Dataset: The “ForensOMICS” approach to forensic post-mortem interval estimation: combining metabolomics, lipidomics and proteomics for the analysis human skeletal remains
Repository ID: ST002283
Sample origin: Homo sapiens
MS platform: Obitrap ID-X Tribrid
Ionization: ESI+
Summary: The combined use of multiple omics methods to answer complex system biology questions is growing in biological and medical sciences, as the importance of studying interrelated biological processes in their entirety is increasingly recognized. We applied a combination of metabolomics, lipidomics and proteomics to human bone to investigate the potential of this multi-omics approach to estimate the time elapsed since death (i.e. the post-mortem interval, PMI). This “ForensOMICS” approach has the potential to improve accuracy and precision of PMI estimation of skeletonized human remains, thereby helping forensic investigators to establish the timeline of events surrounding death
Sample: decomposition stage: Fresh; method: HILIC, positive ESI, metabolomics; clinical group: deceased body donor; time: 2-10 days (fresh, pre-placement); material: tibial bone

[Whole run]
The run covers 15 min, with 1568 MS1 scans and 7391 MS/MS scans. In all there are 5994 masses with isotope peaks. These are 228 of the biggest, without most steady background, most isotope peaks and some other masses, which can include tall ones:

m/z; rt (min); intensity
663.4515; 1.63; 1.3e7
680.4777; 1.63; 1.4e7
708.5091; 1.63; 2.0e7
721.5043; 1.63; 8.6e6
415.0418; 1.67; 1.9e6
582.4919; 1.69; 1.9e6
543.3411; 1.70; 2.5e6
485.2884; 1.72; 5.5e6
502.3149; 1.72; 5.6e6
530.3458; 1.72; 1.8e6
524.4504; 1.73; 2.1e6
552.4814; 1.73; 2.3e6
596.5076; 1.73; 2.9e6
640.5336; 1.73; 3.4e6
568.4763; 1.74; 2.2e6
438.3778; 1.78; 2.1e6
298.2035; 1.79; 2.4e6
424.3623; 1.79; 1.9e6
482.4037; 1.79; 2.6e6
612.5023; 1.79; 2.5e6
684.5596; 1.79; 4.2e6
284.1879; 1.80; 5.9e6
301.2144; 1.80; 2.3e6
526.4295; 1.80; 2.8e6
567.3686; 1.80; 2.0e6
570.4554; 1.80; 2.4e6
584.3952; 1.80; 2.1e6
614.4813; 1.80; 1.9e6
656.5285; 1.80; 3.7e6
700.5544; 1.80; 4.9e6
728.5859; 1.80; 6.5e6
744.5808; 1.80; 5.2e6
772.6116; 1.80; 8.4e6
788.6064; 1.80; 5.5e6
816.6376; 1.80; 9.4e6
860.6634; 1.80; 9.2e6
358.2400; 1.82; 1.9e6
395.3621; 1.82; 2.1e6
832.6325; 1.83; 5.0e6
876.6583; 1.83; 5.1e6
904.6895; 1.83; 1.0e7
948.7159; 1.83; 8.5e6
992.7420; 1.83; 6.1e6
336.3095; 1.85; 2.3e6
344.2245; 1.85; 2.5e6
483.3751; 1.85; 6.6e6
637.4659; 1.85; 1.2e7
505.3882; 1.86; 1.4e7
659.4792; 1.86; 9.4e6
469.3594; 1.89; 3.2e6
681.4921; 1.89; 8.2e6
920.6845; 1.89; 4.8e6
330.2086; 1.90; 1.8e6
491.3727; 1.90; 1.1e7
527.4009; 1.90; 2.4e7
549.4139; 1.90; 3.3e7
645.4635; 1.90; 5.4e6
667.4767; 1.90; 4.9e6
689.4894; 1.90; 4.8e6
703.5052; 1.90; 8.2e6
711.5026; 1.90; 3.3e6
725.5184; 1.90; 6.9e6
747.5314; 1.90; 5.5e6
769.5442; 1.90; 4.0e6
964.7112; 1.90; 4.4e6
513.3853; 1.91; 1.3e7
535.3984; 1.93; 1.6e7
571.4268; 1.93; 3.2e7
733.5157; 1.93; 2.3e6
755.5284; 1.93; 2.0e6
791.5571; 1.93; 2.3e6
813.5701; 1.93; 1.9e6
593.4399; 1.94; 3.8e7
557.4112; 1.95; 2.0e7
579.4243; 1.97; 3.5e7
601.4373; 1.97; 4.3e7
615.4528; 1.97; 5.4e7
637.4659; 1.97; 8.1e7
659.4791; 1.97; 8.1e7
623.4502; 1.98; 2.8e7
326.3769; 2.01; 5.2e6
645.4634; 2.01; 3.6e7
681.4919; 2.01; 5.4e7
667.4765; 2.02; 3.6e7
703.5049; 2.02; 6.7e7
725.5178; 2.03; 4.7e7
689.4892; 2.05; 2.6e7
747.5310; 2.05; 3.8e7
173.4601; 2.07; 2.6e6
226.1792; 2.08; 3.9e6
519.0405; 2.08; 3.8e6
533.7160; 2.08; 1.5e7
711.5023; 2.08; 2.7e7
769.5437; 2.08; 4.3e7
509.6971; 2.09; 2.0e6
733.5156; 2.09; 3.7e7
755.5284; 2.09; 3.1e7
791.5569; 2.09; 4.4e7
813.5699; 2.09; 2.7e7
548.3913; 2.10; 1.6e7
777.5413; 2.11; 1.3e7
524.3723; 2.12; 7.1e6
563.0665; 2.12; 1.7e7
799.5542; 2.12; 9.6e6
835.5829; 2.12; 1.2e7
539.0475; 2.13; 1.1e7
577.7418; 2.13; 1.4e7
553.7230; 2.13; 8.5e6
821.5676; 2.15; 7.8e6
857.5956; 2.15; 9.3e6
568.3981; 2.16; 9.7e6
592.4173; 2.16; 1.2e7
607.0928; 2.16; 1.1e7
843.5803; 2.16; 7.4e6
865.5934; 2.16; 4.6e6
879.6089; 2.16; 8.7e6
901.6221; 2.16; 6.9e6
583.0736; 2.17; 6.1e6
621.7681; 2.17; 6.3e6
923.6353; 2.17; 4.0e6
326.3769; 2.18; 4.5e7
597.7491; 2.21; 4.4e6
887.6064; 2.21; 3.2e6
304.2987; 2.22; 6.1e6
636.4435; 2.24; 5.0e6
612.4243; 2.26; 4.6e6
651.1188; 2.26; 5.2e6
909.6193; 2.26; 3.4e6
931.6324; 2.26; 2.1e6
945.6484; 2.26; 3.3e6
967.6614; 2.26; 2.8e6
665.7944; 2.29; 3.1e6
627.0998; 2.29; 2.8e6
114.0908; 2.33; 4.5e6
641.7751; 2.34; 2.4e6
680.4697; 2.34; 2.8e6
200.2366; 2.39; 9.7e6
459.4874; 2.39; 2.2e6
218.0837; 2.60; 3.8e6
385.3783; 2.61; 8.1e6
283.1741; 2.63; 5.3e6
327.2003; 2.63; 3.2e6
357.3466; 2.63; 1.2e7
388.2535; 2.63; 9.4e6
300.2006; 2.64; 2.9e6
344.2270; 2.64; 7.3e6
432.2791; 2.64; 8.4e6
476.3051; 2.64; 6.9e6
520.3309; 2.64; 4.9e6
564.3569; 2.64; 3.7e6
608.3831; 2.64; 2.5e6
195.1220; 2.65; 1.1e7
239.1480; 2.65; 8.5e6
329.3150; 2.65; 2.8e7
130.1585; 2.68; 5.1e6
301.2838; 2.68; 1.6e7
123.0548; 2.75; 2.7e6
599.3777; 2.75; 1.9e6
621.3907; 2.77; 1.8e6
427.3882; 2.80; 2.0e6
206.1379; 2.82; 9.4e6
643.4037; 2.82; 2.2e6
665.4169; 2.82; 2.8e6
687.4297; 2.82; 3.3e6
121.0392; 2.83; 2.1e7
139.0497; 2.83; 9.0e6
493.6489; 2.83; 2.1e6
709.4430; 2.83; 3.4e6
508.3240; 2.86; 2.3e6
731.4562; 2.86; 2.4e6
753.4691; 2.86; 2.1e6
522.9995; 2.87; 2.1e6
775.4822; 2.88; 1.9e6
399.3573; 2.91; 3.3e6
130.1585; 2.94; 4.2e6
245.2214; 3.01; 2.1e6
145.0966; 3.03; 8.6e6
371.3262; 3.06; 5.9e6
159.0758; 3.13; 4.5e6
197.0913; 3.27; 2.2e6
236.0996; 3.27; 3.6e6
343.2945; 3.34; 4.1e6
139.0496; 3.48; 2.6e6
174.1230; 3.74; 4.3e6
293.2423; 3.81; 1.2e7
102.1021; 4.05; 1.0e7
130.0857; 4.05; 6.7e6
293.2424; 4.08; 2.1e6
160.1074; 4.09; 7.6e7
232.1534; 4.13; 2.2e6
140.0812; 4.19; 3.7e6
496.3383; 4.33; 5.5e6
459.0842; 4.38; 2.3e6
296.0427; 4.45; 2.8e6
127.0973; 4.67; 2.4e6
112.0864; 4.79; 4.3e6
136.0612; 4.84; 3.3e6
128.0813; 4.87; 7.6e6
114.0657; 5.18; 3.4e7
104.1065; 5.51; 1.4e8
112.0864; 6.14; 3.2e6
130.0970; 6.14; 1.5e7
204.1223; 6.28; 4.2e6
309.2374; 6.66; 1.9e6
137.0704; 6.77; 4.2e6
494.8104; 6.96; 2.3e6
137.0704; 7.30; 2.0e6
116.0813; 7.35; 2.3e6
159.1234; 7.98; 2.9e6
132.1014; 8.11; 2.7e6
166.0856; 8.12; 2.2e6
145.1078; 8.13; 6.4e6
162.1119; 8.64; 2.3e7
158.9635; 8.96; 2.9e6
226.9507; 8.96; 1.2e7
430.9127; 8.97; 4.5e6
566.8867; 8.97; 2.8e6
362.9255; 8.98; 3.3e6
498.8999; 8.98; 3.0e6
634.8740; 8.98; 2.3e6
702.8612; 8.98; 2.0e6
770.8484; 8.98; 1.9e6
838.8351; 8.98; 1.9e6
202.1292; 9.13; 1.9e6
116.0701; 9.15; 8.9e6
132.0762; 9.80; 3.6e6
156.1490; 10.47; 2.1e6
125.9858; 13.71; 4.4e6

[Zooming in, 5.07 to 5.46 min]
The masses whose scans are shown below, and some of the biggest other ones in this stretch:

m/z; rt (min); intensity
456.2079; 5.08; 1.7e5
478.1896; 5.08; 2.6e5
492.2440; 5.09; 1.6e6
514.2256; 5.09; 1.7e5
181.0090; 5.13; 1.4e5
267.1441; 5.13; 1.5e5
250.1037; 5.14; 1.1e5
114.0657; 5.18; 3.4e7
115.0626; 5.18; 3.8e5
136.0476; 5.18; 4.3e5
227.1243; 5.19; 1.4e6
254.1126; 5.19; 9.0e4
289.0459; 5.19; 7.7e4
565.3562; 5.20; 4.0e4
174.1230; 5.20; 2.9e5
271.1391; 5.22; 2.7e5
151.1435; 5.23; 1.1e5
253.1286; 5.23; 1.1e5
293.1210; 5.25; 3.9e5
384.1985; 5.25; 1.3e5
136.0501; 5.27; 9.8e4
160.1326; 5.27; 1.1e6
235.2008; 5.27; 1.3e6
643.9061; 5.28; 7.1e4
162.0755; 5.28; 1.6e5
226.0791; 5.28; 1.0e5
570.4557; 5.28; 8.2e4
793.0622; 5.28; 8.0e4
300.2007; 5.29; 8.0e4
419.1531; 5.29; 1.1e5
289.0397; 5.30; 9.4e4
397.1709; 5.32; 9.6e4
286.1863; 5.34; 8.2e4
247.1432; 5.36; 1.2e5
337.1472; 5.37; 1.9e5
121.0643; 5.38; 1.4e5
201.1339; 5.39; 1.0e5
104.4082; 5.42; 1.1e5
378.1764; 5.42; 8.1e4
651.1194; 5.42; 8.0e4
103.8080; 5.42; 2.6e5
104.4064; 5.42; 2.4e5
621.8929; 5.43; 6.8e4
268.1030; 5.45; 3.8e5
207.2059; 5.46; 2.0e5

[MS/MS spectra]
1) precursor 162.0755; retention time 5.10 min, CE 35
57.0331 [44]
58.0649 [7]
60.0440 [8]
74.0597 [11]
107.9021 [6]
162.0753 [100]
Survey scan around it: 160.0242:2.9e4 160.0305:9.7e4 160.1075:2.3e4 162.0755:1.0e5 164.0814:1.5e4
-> Ion formula C6H12NO4+; adduct and structure open. Estimated probability 0.99.
Peaks:
  162.0753 = C6H12NO4+ (precursor)
  74.0597 = C3H8NO+ loss of C3H4O3
  60.0440 = C2H6NO+
  58.0649 = C3H8N+
  57.0331 = C3H5O+

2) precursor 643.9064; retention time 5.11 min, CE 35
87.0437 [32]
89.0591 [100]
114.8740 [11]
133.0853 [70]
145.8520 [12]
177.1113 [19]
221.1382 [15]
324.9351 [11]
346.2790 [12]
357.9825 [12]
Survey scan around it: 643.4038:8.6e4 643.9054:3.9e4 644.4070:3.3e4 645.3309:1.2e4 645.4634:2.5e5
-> No confident formula. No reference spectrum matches. The spectrum may be mixed.

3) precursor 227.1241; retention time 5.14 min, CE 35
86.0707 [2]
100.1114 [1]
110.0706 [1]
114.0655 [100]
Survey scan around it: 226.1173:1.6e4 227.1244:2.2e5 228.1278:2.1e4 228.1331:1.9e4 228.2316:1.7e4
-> Ion formula C8H15N6O2+; adduct and structure open. Estimated probability 0.99.
Peaks:
  114.0655 = C4H8N3O+

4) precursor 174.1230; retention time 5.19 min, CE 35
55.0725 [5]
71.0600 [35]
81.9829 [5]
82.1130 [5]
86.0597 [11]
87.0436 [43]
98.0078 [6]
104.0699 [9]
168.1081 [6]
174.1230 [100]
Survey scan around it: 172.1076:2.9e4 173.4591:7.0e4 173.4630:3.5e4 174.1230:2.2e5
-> C7H16N3O2+; most likely C7H15N3O2 as [M+H]+. No structure assigned. Estimated probability 0.89.
Possible structures for C7H15N3O2 [M+H]+ (probability):
  13% 4-[[amino(dimethylamino)methylidene]amino]butanoic acid, CN(C)C(N)=NCCCC(=O)O
  87% none of these
Peaks:
  174.1230 = C7H16N3O2+ (precursor)
  104.0699 = C4H10NO2+ loss of C3H6N2
  87.0436 = C4H7O2+ loss of C3H9N3
  86.0597 = C4H8NO+ loss of C3H8N2O
  71.0600 = C3H7N2+

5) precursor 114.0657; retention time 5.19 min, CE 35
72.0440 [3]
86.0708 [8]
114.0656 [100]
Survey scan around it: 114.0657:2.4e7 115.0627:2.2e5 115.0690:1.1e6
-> Ion formula C4H8N3O+; adduct and structure open. Possibly formed in the source. Estimated probability 1.00.
Peaks:
  114.0656 = C4H8N3O+ (precursor)
  86.0708 = C3H8N3+ loss of CO
  72.0440 = C3H6NO+ loss of CH2N2

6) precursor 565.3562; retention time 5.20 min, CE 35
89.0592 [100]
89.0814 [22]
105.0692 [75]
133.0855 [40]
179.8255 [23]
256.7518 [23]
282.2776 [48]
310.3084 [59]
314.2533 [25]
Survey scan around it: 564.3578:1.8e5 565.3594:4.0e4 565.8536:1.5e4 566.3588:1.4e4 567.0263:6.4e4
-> No confident formula. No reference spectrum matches.

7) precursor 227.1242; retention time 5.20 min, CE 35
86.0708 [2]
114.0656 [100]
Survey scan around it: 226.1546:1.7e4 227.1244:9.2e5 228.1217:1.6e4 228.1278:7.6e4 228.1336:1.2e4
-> Elutes with scan 5, and the two masses fit one molecule, C4H7N3O, as [M+H]+ there and [2M+H]+ here. The ion is then C8H15N6O2+.
Peaks:
  114.0656 = C4H8N3O+

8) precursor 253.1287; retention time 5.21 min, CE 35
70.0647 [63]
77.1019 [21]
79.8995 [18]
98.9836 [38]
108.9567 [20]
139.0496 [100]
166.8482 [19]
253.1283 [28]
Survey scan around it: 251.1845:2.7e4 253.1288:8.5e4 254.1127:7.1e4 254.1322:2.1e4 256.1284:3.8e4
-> Ion formula probably C11H17N4O3+. Estimated probability 0.77. Likely class: Carboxylic acids and derivatives. A better scan would help confirm this.
Possible structures for C11H16N4O3 [M+H]+ (probability):
  23% Cc1cc(NC(=O)CNC(=O)C2CCCN2)no1
  77% none of these
Peaks:
  253.1283 = C11H17N4O3+ (precursor)
  139.0496 = C6H7N2O2+
  70.0647 = C4H8N+

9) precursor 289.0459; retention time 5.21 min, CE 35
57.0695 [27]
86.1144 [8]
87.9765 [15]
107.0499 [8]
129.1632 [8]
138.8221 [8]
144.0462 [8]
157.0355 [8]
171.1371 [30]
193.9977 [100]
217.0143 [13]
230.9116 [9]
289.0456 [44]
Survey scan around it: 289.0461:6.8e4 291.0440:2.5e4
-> No confident formula. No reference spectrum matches.

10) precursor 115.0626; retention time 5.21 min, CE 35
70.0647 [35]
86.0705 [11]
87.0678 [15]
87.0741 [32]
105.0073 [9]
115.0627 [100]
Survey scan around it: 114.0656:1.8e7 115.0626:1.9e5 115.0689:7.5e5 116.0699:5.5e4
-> Losses from the precursor: CO to 87.0678. No confident formula. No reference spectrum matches. The spectrum may be mixed.

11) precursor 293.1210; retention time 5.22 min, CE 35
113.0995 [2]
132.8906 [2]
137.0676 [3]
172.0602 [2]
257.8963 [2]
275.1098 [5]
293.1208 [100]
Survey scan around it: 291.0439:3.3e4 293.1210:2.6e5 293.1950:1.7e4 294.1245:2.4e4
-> Ion formula probably C11H18N4NaO4+. A better scan would help confirm this. Estimated probability 0.72.
Peaks:
  293.1208 = C11H18N4NaO4+ (precursor)
  275.1098 = C11H16N4NaO3+ loss of H2O
  172.0602 = C7H10NO4+
  137.0676 = C5H10N2NaO+

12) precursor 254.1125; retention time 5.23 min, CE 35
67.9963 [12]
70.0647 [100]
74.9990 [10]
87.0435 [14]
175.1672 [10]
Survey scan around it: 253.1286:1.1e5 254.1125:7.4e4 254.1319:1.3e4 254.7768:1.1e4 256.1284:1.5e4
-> Ion formula probably C11H16N3O4+. Estimated probability 0.83.
Peaks:
  87.0435 = C4H7O2+
  70.0647 = C4H8N+

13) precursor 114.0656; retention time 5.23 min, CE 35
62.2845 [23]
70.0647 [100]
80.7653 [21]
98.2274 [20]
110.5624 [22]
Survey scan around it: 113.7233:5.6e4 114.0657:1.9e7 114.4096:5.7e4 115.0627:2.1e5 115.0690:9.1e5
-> Ion formula C4H8N3O+; adduct and structure open. A better scan would help confirm this.

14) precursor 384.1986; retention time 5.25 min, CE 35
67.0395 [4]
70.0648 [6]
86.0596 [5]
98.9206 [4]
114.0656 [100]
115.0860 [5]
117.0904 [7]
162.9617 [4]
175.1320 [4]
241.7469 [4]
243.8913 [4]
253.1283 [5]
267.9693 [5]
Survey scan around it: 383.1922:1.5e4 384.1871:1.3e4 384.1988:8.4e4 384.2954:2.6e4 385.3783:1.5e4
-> No confident formula. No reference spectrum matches.

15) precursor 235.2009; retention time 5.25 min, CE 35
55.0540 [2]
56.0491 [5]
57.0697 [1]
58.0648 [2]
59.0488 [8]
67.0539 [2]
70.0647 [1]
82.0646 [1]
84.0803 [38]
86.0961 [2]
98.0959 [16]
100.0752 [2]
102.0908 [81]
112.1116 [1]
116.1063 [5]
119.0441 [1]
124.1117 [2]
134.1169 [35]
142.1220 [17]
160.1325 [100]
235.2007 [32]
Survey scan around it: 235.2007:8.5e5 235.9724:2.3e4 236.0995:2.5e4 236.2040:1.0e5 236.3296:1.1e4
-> [M+H]+ of C11H26N2O3; best candidate, uncertain: 1-[2-[bis(2-hydroxypropyl)amino]ethylamino]propan-2-ol, CC(O)CNCCN(CC(C)O)CC(C)O. Estimated probability 0.60.
Possible structures for C11H26N2O3 [M+H]+ (probability):
  60% 1-[2-[bis(2-hydroxypropyl)amino]ethylamino]propan-2-ol, CC(O)CNCCN(CC(C)O)CC(C)O
  40% none of these
Peaks:
  235.2007 = C11H27N2O3+ (precursor)
  160.1325 = C8H18NO2+ loss of C3H9NO
  142.1220 = C8H16NO+
  134.1169 = C6H16NO2+
  116.1063 = C6H14NO+
  102.0908 = C5H12NO+
  98.0959 = C6H12N+
  84.0803 = C5H10N+
  59.0488 = C3H7O+
  56.0491 = C3H6N+

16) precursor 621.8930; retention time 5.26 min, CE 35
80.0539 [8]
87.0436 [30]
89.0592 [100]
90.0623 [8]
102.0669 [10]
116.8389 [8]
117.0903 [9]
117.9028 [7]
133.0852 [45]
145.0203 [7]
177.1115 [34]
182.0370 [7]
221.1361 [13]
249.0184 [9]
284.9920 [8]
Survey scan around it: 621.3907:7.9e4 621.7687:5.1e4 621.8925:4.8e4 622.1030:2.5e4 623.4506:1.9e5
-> No confident formula. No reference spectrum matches. The spectrum may be mixed.

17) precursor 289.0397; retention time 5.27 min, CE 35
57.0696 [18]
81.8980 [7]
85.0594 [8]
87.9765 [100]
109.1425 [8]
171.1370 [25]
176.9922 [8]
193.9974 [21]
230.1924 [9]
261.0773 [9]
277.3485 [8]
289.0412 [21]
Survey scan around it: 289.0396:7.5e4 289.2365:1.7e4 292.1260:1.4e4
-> No confident formula. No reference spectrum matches.

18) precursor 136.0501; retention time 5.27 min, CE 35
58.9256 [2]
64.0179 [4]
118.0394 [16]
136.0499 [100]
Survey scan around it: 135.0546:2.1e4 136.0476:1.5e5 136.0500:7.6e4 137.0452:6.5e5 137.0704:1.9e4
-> C6H6N3O+; most likely C6H5N3O as [M+H]+. No structure assigned. Estimated probability 0.88.
Possible structures for C6H5N3O [M+H]+ (probability):
  37% (1-hydroxy-4-pyridinylidene)cyanamide, N#CN=c1ccn(O)cc1
  7% 1H-Imidazo[4,5-c]pyridin-4-ol, O=c1[nH]ccc2[nH]cnc12
  7% 1H-[1,2]oxazolo[4,3-c]pyridin-4-imine, N=c1nccc2[nH]occ1-2
  49% none of these
Peaks:
  136.0499 = C6H6N3O+ (precursor)
  118.0394 = C6H4N3+ loss of H2O
  64.0179 = C4H2N+ loss of C2H4N2O

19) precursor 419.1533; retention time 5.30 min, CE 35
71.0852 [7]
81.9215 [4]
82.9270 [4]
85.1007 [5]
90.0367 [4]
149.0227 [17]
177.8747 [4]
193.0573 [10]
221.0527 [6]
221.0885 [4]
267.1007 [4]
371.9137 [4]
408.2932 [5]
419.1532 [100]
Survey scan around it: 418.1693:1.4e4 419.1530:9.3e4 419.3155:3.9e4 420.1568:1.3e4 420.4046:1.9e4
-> No confident formula. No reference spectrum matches.

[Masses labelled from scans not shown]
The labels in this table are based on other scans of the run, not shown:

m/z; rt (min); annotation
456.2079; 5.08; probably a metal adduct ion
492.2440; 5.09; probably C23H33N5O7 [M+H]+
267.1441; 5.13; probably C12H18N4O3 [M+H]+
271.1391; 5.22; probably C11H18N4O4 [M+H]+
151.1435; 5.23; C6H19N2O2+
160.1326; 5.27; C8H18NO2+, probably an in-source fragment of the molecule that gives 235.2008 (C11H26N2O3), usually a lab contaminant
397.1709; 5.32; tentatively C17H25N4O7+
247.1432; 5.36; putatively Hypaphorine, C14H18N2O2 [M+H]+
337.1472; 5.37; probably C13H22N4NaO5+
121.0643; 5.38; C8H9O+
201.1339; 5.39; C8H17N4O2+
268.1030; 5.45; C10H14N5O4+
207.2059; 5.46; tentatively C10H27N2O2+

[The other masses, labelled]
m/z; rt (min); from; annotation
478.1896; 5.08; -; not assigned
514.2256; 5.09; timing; probably [M+Na]+ of the molecule that gives 492.2440 (C23H33N5O7)
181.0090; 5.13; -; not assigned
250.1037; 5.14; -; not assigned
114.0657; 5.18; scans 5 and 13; C4H8N3O+, which with 136.0476 and 227.1243 fits [M+H]+ of C4H7N3O
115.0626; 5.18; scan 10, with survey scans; probably an isotope peak of 114.0657
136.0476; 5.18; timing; probably [M+Na]+ of the molecule that gives 114.0657 (C4H7N3O)
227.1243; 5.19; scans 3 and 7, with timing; probably [2M+H]+ of the molecule that gives 114.0657 (C4H7N3O)
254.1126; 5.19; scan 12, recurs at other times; tentatively C11H16N3O4+ (perhaps background, or a peak's tail)
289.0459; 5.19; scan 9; not assigned
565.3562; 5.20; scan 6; not assigned
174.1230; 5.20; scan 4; probably C7H15N3O2 [M+H]+
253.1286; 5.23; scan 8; tentatively C11H17N4O3+
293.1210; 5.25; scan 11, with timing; probably [M+Na]+ of the molecule that gives 271.1391 (C11H18N4O4)
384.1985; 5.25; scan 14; not assigned
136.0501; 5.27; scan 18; probably C6H5N3O [M+H]+
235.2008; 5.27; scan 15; tentatively 1-[2-[bis(2-hydroxypropyl)amino]ethylamino]propan-2-ol, C11H26N2O3 [M+H]+, usually a lab contaminant
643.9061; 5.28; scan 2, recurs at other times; not assigned (perhaps background, or a peak's tail)
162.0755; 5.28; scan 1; C6H12NO4+
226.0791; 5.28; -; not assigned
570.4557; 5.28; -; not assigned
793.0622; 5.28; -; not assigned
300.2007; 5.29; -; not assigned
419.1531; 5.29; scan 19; not assigned
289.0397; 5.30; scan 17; not assigned
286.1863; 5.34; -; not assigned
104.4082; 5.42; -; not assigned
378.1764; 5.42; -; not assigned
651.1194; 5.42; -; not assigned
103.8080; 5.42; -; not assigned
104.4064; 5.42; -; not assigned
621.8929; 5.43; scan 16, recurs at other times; not assigned (perhaps background, or a peak's tail)

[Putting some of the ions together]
- At 5.09 min, 2 masses probably come from one molecule, C23H33N5O7: 492.2440 [M+H]+ and 514.2256 [M+Na]+.
- At 5.18 min, 3 masses probably come from one molecule, C4H7N3O: 114.0657 [M+H]+, 136.0476 [M+Na]+ and 227.1243 [2M+H]+.
- At 5.22 min, 2 masses probably come from one molecule, C11H18N4O4: 271.1391 [M+H]+ and 293.1210 [M+Na]+.
- At 5.27 min, 2 masses probably come from one molecule, tentatively 1-[2-[bis(2-hydroxypropyl)amino]ethylamino]propan-2-ol (C11H26N2O3), usually a lab contaminant: 235.2008 [M+H]+ and 160.1326 fragment.